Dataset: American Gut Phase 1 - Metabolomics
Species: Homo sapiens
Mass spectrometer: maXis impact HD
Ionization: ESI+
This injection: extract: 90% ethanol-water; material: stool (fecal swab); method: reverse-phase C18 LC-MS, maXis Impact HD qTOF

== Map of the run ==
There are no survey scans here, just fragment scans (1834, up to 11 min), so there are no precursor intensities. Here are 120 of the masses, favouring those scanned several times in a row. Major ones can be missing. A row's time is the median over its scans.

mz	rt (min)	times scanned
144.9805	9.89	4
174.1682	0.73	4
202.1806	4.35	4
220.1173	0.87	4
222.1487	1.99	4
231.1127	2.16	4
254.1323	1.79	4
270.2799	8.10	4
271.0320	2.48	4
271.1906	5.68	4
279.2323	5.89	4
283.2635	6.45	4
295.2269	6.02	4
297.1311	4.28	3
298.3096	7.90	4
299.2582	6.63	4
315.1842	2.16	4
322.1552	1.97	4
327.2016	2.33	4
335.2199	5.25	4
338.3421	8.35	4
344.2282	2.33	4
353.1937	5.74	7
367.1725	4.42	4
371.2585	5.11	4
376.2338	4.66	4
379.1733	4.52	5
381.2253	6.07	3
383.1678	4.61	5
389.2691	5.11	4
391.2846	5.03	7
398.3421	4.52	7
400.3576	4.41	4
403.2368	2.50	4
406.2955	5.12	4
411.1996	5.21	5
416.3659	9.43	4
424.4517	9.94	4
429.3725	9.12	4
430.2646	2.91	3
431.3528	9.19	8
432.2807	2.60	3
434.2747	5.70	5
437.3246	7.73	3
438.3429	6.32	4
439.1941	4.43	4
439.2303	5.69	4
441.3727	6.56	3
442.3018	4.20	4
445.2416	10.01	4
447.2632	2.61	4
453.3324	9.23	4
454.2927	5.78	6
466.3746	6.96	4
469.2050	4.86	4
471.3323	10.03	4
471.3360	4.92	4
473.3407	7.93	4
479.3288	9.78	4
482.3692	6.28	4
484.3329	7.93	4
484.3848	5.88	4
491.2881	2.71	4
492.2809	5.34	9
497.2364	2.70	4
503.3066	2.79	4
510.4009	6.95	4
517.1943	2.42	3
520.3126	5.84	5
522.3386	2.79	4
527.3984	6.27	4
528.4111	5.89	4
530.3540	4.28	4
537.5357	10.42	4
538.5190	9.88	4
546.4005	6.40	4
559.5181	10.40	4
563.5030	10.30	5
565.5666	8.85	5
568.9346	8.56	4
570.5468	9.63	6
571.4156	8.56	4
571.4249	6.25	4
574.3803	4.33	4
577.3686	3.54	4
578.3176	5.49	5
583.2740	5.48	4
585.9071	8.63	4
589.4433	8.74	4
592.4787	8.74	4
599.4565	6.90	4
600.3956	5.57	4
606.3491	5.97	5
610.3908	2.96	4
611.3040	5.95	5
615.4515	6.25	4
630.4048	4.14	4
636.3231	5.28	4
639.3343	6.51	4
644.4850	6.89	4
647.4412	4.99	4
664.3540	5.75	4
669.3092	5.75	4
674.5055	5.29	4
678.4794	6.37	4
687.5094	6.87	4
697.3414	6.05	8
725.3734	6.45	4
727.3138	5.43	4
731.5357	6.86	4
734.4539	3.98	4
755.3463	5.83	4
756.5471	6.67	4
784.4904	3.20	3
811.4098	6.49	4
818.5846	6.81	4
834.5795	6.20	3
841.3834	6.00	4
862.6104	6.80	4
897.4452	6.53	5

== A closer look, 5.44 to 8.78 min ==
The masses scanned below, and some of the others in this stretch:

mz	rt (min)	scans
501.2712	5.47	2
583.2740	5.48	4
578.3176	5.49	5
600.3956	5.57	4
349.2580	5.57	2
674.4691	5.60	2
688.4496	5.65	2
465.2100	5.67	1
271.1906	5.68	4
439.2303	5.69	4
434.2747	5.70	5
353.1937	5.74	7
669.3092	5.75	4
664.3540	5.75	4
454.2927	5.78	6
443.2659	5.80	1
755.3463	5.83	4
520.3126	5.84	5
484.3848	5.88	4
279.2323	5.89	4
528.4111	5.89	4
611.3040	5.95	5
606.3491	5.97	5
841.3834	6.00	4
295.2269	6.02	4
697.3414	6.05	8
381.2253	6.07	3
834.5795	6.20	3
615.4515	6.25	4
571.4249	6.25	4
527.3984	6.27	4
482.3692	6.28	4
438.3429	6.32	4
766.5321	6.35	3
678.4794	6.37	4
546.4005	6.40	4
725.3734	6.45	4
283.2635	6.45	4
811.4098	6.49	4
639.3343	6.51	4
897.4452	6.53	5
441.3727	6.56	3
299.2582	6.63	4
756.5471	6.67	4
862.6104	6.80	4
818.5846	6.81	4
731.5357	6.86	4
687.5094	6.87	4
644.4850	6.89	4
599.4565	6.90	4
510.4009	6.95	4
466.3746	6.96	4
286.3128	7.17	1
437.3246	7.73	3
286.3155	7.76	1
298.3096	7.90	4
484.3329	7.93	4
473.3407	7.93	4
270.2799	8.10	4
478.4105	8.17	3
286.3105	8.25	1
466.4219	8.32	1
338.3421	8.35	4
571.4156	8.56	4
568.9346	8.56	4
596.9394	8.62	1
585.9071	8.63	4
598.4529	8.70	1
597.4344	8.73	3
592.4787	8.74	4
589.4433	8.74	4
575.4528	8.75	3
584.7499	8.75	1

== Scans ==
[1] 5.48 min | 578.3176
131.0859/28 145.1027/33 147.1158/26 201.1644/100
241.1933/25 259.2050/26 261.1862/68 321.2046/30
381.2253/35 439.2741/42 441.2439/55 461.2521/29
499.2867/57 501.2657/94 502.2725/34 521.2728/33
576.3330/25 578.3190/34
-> Tentative composition C27H48NO12+. This scan alone may not settle the call. Estimated probability 0.77.
Peaks: 131.0859 C10H11+ | 147.1158 C11H15+ | 201.1644 C15H21+ | 241.1933 C18H25+ | 259.2050 C18H27O+ | 321.2046 C19H29O4+ | 381.2253 C21H33O6+ | 461.2521 C26H37O7+ | 499.2867 C26H43O9+ loss of CH5NO3 | 501.2657 C25H41O10+ loss of C2H7NO2 | 578.3190 C27H48NO12+ (precursor)

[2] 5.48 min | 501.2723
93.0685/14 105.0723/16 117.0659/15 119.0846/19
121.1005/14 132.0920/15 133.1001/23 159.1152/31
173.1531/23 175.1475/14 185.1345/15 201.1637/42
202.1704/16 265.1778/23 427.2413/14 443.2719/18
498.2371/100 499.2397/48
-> Tentative composition C25H41O10+. This scan alone may not settle the call. Much of the strong signal is not assigned to this ion.

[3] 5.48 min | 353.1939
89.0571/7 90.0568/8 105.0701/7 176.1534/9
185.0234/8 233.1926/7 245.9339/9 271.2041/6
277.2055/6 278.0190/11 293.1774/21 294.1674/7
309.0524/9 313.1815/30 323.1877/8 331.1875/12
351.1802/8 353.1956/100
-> By mass alone: 105.0701 C8H9+.

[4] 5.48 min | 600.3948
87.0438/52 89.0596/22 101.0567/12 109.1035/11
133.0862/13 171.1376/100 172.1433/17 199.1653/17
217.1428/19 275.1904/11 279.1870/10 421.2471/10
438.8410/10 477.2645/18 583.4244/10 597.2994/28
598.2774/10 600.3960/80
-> Tentative composition C28H58NO12+. Estimated probability 0.68.
Peaks: 87.0438 C4H7O2+ | 89.0596 C4H9O2+ | 171.1376 C10H19O2+ | 217.1428 C11H21O4+ | 600.3960 C28H58NO12+ (precursor)
Ranked candidates for C28H54O12 [M+NH4]+: 14% CCCCCCCC(=O)OCCOCCOCCOCCOCCOCCOCCOCCOCCOC(C)=O | 8% CCCCCCCC(=O)OCCOCCOCCOCCOCCOCCOCCOCCOCCC(=O)OC | 5% CCCCC(CC)C(=O)OCCOCCOCCOCCOCCOCCOCCOCCOCCOC(C)=O | 4% CCCCC(CC)C(=O)OCCOCCOCCOCCOCCOCCOCCOCCOCCC(=O)OC | 69% something else

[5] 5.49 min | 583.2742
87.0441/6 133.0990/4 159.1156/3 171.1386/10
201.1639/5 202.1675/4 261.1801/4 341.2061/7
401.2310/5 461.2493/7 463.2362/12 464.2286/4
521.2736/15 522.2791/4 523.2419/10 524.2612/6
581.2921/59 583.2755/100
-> Tentative composition C27H44NaO12+. This scan alone may not settle the call.

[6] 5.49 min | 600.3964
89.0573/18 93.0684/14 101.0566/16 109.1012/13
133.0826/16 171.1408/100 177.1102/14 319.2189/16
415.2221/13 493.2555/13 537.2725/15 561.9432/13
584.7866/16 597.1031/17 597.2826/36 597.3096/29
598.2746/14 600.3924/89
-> Tentative composition C28H58NO12+. This scan alone may not settle the call. Much of the strong signal is not assigned to this ion.

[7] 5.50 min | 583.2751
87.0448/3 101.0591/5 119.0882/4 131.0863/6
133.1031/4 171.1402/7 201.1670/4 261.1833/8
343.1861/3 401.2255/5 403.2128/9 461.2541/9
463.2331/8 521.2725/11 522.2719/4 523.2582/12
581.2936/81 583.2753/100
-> Tentative composition C27H44NaO12+. This scan alone may not settle the call.

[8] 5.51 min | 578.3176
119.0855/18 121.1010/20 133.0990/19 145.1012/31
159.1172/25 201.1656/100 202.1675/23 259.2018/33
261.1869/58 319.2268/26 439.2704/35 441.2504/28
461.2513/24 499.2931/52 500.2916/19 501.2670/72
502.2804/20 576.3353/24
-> Tentative composition C27H48NO12+. This scan alone may not settle the call.

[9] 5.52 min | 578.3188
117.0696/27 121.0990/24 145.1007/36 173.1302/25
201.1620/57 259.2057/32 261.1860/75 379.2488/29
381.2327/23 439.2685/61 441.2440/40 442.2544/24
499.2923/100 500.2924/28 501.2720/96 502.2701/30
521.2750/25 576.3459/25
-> Tentative composition C27H48NO12+. This scan alone may not settle the call. Estimated probability 0.75.
Peaks: 117.0696 C9H9+ | 145.1007 C11H13+ | 259.2057 C18H27O+ | 261.1860 C17H25O2+ | 379.2488 C22H35O5+ | 439.2685 C24H39O7+ | 442.2544 C23H38O8+• | 499.2923 C26H43O9+ loss of CH5NO3

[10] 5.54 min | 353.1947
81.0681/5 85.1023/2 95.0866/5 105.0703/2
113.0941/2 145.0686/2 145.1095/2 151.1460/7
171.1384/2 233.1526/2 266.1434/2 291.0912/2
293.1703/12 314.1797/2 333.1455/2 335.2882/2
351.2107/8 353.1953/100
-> The ion is C17H30NaO6+. This scan alone may not settle the call.

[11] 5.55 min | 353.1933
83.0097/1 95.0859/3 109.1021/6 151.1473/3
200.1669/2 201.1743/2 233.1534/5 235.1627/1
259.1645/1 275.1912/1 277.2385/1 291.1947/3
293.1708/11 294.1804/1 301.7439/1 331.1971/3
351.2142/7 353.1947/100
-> Tentative composition C17H30NaO6+.

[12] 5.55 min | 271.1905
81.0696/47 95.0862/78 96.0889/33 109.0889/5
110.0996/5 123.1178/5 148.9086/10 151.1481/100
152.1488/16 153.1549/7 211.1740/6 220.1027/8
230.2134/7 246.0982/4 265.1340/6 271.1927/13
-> Ion C15H27O4+, likely [M+H]+ of C15H26O4; structure open. This scan alone may not settle the call. Estimated probability 0.84.
Peaks: 81.0696 C6H9+ | 95.0862 C7H11+ | 151.1481 C11H19+ | 271.1927 C15H27O4+ (precursor)

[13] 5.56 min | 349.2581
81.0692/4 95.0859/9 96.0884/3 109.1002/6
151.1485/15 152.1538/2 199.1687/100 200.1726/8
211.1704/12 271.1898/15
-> [M+H]+ of C18H36O6, probably 2-[2-[2-(2-hydroxyethoxy)ethoxy]ethoxy]ethyl decanoate, CCCCCCCCCC(=O)OCCOCCOCCOCCO. Estimated probability 0.71. Likely class: Fatty Acyls.
Peaks: 81.0692 C6H9+ | 95.0859 C7H11+ | 109.1002 C8H13+ | 151.1485 C11H19+ | 199.1687 C12H23O2+ | 271.1898 C15H27O4+
Ranked candidates for C18H36O6 [M+H]+: 71% 2-[2-[2-(2-hydroxyethoxy)ethoxy]ethoxy]ethyl decanoate, CCCCCCCCCC(=O)OCCOCCOCCOCCO | 29% something else

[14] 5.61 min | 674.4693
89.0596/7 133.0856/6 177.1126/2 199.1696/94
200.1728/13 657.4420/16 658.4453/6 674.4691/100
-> [M+NH4]+ of C32H64O13, probably CCCCCCCCCC(=O)OCCOCCOCCOCCOCCOCCOCCOCCOCCOCCOCCO. Estimated probability 0.76. Likely class: Fatty Acyls.
Peaks: 89.0596 C4H9O2+ | 199.1696 C12H23O2+ | 657.4420 C32H65O13+ loss of NH3 | 674.4691 C32H68NO13+ (precursor)
Ranked candidates for C32H64O13 [M+NH4]+: 76% CCCCCCCCCC(=O)OCCOCCOCCOCCOCCOCCOCCOCCOCCOCCOCCO | 24% something else

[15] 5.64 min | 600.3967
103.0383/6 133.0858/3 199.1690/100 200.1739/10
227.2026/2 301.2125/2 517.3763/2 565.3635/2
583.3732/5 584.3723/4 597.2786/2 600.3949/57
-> Tentative composition C28H58NO12+. This scan alone may not settle the call. Estimated probability 0.72.
Peaks: 103.0383 C4H7O3+ | 199.1690 C12H23O2+ | 600.3949 C28H58NO12+ (precursor)

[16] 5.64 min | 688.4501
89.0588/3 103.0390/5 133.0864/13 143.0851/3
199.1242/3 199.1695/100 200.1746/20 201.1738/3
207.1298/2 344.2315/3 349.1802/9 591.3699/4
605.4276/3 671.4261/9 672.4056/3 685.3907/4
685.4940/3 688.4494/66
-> Tentative composition C32H66NO14+. This scan alone may not settle the call. Estimated probability 0.82.
Peaks: 103.0390 C4H7O3+ | 199.1695 C12H23O2+ | 349.1802 C23H25O3+ | 688.4494 C32H66NO14+ (precursor)

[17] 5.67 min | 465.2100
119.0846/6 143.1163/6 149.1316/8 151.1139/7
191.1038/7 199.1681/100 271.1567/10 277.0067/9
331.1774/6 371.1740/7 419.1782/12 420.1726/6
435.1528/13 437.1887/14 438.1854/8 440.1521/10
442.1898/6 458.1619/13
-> By mass alone: 149.1316 C11H17+, 119.0846 C9H11+.

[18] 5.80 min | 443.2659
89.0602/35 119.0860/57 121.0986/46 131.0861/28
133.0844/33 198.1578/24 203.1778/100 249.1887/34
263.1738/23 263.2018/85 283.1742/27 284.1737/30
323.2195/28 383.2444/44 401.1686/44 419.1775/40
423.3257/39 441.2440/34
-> Tentative composition C23H39O8+. This scan alone may not settle the call.

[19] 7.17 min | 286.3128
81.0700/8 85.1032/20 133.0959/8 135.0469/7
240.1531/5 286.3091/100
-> By mass alone: 81.0700 C6H9+.

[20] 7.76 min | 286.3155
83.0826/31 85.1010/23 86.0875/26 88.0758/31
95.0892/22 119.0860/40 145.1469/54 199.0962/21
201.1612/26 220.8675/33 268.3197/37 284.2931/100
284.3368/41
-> By mass alone: 85.1010 C6H13+.

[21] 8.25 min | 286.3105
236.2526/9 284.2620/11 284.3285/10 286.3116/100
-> Tentative composition C18H40NO+.

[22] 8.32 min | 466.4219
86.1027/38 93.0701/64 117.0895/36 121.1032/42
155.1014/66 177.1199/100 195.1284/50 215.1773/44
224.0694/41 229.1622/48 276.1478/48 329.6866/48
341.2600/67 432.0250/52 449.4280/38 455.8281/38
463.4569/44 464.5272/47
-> By mass alone: 93.0701 C7H9+.

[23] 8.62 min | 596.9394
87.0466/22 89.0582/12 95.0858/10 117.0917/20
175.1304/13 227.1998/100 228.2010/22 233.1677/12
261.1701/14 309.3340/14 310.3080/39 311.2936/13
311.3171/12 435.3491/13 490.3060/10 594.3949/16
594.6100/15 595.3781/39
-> By mass alone: 117.0917 C6H13O2+, 95.0858 C7H11+.

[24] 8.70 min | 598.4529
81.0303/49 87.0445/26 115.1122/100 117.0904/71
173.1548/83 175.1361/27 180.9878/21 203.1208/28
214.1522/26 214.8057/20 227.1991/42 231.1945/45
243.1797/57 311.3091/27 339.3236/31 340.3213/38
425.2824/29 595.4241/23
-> Tentative composition C30H64NO10+. This scan alone may not settle the call.

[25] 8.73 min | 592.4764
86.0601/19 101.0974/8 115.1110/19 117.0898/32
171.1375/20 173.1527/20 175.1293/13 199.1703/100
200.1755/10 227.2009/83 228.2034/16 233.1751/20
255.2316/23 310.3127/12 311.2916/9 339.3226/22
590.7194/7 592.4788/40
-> Tentative composition C32H66NO8+. Another ion of the same compound would help confirm this.

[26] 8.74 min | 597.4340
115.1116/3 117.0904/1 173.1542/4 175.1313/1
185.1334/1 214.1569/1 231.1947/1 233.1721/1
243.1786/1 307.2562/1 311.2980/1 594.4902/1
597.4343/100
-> Tentative composition C32H62NaO8+. Another ion of the same compound would help confirm this. Estimated probability 0.76.
Peaks: 115.1116 C7H15O+ | 117.0904 C6H13O2+ | 173.1542 C10H21O2+ | 231.1947 C13H27O3+ | 597.4343 C32H62NaO8+ (precursor)

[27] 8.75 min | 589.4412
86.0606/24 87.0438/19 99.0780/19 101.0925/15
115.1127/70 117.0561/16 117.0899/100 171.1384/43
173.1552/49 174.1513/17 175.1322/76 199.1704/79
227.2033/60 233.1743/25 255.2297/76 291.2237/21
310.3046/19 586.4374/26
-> By mass alone: 171.1384 C10H19O2+, 87.0438 C4H7O2+, 86.0606 C4H8NO+.

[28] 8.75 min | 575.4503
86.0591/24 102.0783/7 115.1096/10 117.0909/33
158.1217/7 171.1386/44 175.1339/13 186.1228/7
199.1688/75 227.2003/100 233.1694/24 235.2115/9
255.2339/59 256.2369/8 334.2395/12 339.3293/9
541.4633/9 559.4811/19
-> Tentative composition C32H63O8+. This scan alone may not settle the call. Estimated probability 0.82.
Peaks: 117.0909 C6H13O2+ | 171.1386 C10H19O2+ | 199.1688 C12H23O2+ | 227.2003 C14H27O2+

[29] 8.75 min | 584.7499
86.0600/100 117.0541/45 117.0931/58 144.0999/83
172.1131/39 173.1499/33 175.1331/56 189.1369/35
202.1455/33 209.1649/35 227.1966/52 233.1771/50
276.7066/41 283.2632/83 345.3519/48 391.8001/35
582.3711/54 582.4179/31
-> By mass alone: 117.0541 C5H9O3+, 86.0600 C4H8NO+.

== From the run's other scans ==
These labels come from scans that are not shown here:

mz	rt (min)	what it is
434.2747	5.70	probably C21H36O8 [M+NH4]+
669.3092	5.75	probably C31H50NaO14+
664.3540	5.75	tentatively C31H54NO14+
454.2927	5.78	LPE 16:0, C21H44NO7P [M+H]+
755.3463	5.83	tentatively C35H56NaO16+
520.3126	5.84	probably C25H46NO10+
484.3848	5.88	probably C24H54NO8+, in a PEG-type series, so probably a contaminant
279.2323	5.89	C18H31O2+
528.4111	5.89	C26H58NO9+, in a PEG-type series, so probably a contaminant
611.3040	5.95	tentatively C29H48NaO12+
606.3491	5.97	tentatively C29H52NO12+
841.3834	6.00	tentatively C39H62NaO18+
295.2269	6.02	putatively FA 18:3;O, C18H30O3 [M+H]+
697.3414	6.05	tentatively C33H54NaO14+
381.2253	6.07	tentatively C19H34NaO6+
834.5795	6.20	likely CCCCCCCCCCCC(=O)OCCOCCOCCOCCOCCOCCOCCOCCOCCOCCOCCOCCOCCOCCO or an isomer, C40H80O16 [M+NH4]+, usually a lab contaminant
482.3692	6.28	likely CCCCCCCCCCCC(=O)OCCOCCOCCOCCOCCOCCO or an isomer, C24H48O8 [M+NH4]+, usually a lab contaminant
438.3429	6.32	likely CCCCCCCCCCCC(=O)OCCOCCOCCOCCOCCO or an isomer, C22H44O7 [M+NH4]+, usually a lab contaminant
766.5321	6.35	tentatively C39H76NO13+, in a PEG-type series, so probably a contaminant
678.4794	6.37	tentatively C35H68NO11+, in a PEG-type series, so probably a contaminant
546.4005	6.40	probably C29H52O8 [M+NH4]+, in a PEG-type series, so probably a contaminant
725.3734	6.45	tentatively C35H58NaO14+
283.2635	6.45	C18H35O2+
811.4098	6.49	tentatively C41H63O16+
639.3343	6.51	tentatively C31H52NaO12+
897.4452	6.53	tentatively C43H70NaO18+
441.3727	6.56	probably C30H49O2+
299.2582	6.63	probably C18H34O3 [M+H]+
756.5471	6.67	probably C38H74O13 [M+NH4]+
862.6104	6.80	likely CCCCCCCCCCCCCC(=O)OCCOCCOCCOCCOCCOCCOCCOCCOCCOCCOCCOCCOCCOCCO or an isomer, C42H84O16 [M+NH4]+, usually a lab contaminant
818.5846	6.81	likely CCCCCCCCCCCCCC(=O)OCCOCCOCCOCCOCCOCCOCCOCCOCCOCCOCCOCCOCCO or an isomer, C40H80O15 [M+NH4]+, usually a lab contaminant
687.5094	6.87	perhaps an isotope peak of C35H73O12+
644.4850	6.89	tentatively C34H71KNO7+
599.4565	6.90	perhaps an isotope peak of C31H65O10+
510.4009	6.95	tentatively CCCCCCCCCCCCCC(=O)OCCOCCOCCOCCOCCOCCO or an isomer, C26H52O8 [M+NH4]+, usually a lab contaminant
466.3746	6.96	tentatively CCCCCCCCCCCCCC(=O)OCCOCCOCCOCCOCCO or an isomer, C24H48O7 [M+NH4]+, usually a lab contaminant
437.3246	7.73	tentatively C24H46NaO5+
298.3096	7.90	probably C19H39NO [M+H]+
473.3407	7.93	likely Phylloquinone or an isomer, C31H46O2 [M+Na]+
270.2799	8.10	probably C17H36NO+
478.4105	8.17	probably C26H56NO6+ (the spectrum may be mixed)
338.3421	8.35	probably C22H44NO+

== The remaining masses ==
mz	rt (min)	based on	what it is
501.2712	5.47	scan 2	tentatively C25H41O10+ (the spectrum may be mixed)
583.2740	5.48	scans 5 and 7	tentatively C27H44NaO12+
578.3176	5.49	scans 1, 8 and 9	tentatively C27H48NO12+
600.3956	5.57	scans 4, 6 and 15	tentatively C28H58NO12+, in a PEG-type series, so probably a contaminant
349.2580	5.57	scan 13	likely 2-[2-[2-(2-hydroxyethoxy)ethoxy]ethoxy]ethyl decanoate, C18H36O6 [M+H]+, usually a lab contaminant
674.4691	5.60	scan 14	likely CCCCCCCCCC(=O)OCCOCCOCCOCCOCCOCCOCCOCCOCCOCCOCCO, C32H64O13 [M+NH4]+, usually a lab contaminant
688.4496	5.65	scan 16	tentatively C32H66NO14+, in a PEG-type series, so probably a contaminant
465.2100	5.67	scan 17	unassigned
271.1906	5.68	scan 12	probably C15H26O4 [M+H]+
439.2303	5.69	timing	probably [M+Na]+ of the molecule that gives 434.2747 (C21H36O8)
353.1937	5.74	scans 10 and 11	probably C17H30NaO6+
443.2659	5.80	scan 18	tentatively C23H39O8+
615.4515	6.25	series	likely an ethoxylated polymer, one of a series 44.026 Da apart in neutral mass
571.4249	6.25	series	likely an ethoxylated polymer, one of a series 44.026 Da apart in neutral mass
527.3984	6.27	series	likely an ethoxylated polymer, one of a series 44.026 Da apart in neutral mass
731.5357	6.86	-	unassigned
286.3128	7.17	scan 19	unassigned
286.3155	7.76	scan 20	unassigned
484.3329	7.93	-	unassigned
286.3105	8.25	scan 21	tentatively C18H40NO+
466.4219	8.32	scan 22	unassigned
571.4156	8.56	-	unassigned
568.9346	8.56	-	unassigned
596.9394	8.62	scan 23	unassigned
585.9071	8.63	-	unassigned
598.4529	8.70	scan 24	tentatively C30H64NO10+
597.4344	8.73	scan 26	tentatively C32H62NaO8+
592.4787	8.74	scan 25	tentatively C32H66NO8+
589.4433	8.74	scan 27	unassigned
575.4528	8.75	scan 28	tentatively C32H63O8+
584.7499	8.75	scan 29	unassigned

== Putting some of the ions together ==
- At 5.70 min, 2 masses probably come from one molecule, C21H36O8: 434.2747 [M+NH4]+ and 439.2303 [M+Na]+.